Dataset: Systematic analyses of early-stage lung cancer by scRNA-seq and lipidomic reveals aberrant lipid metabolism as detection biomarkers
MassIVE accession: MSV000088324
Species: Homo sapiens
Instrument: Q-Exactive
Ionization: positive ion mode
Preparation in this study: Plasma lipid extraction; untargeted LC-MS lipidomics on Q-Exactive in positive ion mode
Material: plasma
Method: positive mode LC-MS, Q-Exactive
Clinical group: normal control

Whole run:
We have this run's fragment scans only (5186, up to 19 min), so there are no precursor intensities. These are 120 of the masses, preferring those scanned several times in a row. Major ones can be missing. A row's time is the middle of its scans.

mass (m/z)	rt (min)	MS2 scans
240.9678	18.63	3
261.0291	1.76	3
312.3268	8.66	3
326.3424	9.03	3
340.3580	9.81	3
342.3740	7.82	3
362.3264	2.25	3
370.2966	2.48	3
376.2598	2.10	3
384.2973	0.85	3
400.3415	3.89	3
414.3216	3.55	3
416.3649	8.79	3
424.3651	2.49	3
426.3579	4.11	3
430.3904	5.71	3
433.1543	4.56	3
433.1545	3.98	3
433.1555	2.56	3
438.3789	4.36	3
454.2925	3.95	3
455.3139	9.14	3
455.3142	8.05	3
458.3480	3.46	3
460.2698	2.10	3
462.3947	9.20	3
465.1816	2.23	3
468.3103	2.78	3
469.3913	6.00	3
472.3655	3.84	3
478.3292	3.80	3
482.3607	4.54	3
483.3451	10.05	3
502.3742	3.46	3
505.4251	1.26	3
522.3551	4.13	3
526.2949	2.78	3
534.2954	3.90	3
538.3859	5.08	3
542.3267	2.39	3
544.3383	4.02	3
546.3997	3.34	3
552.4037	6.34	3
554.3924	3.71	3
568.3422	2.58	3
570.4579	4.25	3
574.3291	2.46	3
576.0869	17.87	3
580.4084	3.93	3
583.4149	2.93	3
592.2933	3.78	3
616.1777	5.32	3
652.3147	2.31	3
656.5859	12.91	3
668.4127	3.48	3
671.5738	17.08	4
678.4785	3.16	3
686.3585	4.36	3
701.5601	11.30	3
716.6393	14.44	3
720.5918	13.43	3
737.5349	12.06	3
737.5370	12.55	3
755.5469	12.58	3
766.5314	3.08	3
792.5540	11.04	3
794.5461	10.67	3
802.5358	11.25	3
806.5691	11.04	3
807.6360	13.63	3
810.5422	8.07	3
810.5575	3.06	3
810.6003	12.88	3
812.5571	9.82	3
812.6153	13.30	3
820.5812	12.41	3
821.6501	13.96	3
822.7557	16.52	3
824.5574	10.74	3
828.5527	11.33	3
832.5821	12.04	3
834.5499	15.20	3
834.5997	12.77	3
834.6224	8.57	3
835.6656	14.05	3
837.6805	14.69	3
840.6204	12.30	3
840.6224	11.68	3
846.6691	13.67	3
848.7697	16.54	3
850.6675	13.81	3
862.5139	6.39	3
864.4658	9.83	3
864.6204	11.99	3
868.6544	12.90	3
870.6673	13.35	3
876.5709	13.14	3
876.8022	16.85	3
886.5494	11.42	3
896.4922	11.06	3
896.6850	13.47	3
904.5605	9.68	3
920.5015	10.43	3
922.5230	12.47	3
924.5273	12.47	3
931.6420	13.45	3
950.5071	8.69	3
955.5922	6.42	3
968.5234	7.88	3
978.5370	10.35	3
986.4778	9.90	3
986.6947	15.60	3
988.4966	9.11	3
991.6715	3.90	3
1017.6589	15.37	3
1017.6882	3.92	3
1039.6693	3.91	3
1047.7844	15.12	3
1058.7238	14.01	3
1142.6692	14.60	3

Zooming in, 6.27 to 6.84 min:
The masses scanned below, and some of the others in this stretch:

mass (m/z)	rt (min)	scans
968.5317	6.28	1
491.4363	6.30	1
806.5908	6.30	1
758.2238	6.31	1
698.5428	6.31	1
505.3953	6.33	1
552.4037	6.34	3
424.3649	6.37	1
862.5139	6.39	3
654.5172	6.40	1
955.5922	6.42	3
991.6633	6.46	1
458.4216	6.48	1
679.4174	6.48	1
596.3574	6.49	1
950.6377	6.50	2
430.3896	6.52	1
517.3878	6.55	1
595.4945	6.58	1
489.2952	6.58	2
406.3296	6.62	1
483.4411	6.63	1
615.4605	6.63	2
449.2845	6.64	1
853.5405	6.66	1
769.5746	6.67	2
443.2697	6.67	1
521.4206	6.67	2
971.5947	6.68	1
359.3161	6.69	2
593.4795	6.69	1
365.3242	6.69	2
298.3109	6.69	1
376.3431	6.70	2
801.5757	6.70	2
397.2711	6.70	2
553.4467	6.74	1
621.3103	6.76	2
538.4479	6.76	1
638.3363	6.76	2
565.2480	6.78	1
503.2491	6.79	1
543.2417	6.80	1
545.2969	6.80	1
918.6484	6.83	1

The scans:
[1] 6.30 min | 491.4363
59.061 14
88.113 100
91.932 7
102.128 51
Tentative formulas, best first: C34H55N2+ 0.82. Under C34H55N2+: assigned product ions: 102.128 C6H16N+, 88.113 C5H14N+, 59.061 C2H7N2+.

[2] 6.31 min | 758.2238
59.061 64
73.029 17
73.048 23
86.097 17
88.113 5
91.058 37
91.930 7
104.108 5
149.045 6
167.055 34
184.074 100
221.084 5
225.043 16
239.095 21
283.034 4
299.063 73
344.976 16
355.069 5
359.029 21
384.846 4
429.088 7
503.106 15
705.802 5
Reads as siloxane background ion. Confidence 0.95.

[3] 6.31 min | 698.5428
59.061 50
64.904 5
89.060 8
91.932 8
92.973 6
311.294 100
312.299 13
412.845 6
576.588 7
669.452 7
[M+NH4]+ of C36H72O11; a weak lead is CCCCCCCCCCCCCCCCCC(=O)OCCOCCOCCOCCOCCOCCOCCOCCOCCO or something close to it. Confidence 0.60.
Peak assignments: 311.294 C20H39O2+ | 89.060 C4H9O2+

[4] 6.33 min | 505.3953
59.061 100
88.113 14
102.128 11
Low-mass fragments fit 102.128 C6H16N+, 88.113 C5H14N+, 59.061 C2H7N2+.

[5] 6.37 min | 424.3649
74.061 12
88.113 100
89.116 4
Low-mass fragments fit 88.113 C5H14N+, 74.061 C3H8NO+.

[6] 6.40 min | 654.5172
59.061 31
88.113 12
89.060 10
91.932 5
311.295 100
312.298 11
Low-mass fragments fit 89.060 C4H9O2+, 88.113 C5H14N+, 59.061 C2H7N2+.

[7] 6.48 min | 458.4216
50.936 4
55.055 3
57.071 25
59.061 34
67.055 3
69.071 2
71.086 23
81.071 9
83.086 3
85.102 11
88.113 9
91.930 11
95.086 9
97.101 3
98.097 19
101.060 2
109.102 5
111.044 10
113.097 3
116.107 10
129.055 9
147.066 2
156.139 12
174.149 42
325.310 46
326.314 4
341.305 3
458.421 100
Ion formula probably C27H56NO4+. A better scan would help confirm this. Confidence 0.75.
Peak assignments: 458.421 precursor | 341.305 C21H41O3+ loss of C6H15NO | 325.310 C21H41O2+ loss of C6H15NO2 | 174.149 C9H20NO2+ | 156.139 C9H18NO+ | 147.066 C6H11O4+ | 129.055 C6H9O3+ | 116.107 C6H14NO+ | 113.097 C7H13O+ | 111.044 C6H7O2+ | 109.102 C8H13+ | 101.060 C5H9O2+ | 98.097 C6H12N+ | 97.101 C7H13+ | 95.086 C7H11+ | 88.113 C5H14N+ | 85.102 C6H13+ | 83.086 C6H11+ | 81.071 C6H9+ | 71.086 C5H11+ | 69.071 C5H9+ | 67.055 C5H7+ | 57.071 C4H9+ | 55.055 C4H7+

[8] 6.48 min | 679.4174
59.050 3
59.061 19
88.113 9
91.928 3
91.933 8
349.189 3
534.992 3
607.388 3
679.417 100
Low-mass fragments fit 88.113 C5H14N+, 59.061 C2H7N2+, 59.050 C3H7O+.

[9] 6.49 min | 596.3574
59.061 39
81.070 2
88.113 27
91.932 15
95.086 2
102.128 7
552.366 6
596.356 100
Low-mass fragments fit 102.128 C6H16N+, 88.113 C5H14N+, 59.061 C2H7N2+.

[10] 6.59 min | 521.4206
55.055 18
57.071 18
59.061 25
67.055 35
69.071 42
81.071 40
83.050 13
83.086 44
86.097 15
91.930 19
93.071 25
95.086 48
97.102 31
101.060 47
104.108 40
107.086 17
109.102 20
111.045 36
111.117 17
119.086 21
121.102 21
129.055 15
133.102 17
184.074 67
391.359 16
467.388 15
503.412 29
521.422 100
Precursor loses H2O to 503.412. Low-mass fragments fit 133.102 C10H13+, 121.102 C9H13+, 119.086 C9H11+, 111.117 C8H15+, 109.102 C8H13+, 107.086 C8H11+, 104.108 C5H14NO+, 97.102 C7H13+, 95.086 C7H11+, 93.071 C7H9+, 86.097 C5H12N+, 83.086 C6H11+, 81.071 C6H9+, 69.071 C5H9+, 67.055 C5H7+, 59.061 C2H7N2+, 57.071 C4H9+, 55.055 C4H7+. Commonly read as 104.108 (choline), though other structures fit.

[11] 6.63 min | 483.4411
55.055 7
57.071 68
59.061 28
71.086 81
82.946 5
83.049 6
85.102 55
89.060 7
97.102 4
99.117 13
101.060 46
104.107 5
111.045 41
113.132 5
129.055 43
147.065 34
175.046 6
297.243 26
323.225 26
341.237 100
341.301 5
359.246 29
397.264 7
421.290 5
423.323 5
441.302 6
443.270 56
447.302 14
C30H59O4+; most likely C30H58O4 as [M+H]+. No structure assigned. Confidence 0.97.
Possible structures for C30H58O4 [M+H]+ (probability): bis(10-methylundecyl) hexanedioate, CC(C)CCCCCCCCCOC(=O)CCCCC(=O)OCCCCCCCCCC(C)C, p=0.17 | didodecyl hexanedioate, CCCCCCCCCCCCOC(=O)CCCCC(=O)OCCCCCCCCCCCC, p=0.15 | bis(2-ethyldecyl) hexanedioate, CCCCCCCCC(CC)COC(=O)CCCCC(=O)OCC(CC)CCCCCCCC, p=0.05 | bis(2-butyloctyl) hexanedioate, CCCCCCC(CCCC)COC(=O)CCCCC(=O)OCC(CCCC)CCCCCC, p=0.04 | none of these, p=0.59
Peak assignments: 297.243 C18H33O3+ loss of C12H26O | 147.065 C6H11O4+ | 129.055 C6H9O3+ | 113.132 C8H17+ | 111.045 C6H7O2+ | 101.060 C5H9O2+ | 99.117 C7H15+ | 97.102 C7H13+ | 85.102 C6H13+ | 83.049 C5H7O+ | 71.086 C5H11+ | 57.071 C4H9+ | 55.055 C4H7+

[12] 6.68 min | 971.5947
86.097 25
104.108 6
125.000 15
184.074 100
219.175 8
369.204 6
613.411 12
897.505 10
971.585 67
Low-mass fragments fit 104.108 C5H14NO+, 86.097 C5H12N+.

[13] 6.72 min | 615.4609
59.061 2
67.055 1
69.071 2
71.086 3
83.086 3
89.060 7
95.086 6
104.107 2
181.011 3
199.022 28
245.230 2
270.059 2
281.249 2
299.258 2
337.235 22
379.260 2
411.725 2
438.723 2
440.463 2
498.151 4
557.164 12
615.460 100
Ion formula probably C36H64NaO6+. A better scan would help confirm this. Confidence 0.71.
Peak assignments: 615.460 precursor | 337.235 C18H34NaO4+ | 299.258 C18H35O3+ | 281.249 C18H33O2+ | 199.022 C6H8NaO6+ | 181.011 C6H6NaO5+ | 95.086 C7H11+ | 83.086 C6H11+ | 71.086 C5H11+ | 69.071 C5H9+ | 67.055 C5H7+

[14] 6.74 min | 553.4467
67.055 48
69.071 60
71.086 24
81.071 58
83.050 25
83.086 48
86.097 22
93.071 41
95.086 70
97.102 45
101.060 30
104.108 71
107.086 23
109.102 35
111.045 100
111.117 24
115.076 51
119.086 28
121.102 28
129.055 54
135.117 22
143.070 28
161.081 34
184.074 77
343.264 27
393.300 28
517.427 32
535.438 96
Precursor loses H2O to 535.438, 2 H2O to 517.427. Low-mass fragments fit 121.102 C9H13+, 111.117 C8H15+, 109.102 C8H13+, 107.086 C8H11+, 104.108 C5H14NO+, 97.102 C7H13+, 95.086 C7H11+, 93.071 C7H9+, 86.097 C5H12N+, 83.086 C6H11+, 81.071 C6H9+, 71.086 C5H11+, 69.071 C5H9+, 67.055 C5H7+. Commonly read as 104.108 (choline), though other structures fit.

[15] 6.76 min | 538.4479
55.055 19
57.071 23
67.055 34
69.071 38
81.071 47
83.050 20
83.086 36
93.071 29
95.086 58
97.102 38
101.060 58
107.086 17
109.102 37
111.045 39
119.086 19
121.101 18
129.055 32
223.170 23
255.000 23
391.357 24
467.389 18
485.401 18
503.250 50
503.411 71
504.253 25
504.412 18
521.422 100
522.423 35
Ion formula probably C32H60NO5+. A better scan would help confirm this. Confidence 0.74.
Peak assignments: 521.422 C32H57O5+ loss of NH3 | 503.411 C32H55O4+ loss of H2O + NH3 | 485.401 C32H53O3+ loss of 2 H2O + NH3 | 467.389 C32H51O2+ | 391.357 C26H47O2+ loss of C6H13NO3 | 223.170 C14H23O2+ | 129.055 C6H9O3+ | 121.101 C9H13+ | 119.086 C9H11+ | 111.045 C6H7O2+ | 109.102 C8H13+ | 107.086 C8H11+ | 101.060 C5H9O2+ | 97.102 C7H13+ | 95.086 C7H11+ | 93.071 C7H9+ | 83.086 C6H11+ | 83.050 C5H7O+ | 81.071 C6H9+ | 69.071 C5H9+ | 67.055 C5H7+ | 57.071 C4H9+ | 55.055 C4H7+

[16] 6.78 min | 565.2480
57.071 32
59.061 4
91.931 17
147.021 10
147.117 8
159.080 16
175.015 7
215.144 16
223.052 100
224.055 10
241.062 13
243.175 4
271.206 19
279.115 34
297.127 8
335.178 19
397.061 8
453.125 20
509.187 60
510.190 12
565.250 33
Ion formula probably C29H43O7P2+. Confidence 0.57.
Peak assignments: 565.250 precursor | 509.187 C25H35O7P2+ loss of C4H8 | 453.125 C21H27O7P2+ loss of C8H16 | 397.061 C17H19O7P2+ loss of C12H24 | 271.206 C19H27O+ | 243.175 C17H23O+ | 241.062 C11H14O4P+ | 215.144 C15H19O+ | 159.080 C11H11O+ | 147.117 C11H15+ | 147.021 C5H8O3P+ | 57.071 C4H9+

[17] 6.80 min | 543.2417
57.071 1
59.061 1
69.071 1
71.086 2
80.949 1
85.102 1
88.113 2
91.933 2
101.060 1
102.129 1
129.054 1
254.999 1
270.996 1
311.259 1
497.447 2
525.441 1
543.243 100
Low-mass fragments fit 102.129 C6H16N+, 88.113 C5H14N+, 85.102 C6H13+, 71.086 C5H11+, 69.071 C5H9+, 59.061 C2H7N2+, 57.071 C4H9+.

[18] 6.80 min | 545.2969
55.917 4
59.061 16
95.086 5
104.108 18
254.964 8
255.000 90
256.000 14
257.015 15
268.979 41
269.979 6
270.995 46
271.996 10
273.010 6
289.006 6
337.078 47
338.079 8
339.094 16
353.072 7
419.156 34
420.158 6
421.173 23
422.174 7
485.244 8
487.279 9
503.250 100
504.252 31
Precursor loses C3H6 to 503.250. Low-mass fragments fit 104.108 C5H14NO+, 59.061 C2H7N2+. Commonly read as 104.108 (choline), though other structures fit.

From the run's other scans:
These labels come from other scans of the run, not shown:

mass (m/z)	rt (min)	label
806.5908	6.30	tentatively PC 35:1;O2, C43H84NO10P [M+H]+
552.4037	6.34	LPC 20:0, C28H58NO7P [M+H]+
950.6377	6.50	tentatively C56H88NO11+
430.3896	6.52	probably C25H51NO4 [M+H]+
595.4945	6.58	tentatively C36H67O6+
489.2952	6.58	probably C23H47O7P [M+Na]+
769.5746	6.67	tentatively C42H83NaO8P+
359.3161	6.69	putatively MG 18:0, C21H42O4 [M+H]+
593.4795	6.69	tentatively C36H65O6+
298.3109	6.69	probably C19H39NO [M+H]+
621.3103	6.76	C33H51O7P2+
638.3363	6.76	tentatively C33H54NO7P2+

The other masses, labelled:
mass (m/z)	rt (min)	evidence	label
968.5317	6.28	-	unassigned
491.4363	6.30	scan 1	unassigned
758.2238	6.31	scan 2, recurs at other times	probably a siloxane background ion (perhaps background, or a peak's tail)
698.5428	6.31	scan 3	tentatively CCCCCCCCCCCCCCCCCC(=O)OCCOCCOCCOCCOCCOCCOCCOCCOCCO or an isomer, C36H72O11 [M+NH4]+, usually a lab contaminant
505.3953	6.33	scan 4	unassigned
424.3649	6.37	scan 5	unassigned
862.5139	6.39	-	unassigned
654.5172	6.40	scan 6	unassigned
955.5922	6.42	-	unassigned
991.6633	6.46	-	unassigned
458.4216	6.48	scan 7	tentatively C27H56NO4+
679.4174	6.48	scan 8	unassigned
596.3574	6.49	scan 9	unassigned
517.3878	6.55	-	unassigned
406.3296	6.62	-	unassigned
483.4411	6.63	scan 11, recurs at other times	probably C30H58O4 [M+H]+ (perhaps background, or a peak's tail)
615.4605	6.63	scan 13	tentatively C36H64NaO6+
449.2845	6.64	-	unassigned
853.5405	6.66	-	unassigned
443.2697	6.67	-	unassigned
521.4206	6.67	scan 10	unassigned
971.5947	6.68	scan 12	unassigned
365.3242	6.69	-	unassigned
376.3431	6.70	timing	probably [M+NH4]+ of the molecule that gives 359.3161 (putatively MG 18:0)
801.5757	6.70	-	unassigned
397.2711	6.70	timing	probably [M+K]+ of the molecule that gives 359.3161 (putatively MG 18:0)
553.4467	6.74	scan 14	unassigned
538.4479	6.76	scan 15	tentatively C32H60NO5+
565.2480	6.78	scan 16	tentatively C29H43O7P2+
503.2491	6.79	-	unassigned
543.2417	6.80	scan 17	unassigned
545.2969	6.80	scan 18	unassigned
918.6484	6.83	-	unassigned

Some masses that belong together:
- At 6.69 min, 3 masses probably come from one molecule, putatively MG 18:0 (C21H42O4): 359.3161 [M+H]+, 376.3431 [M+NH4]+ and 397.2711 [M+K]+.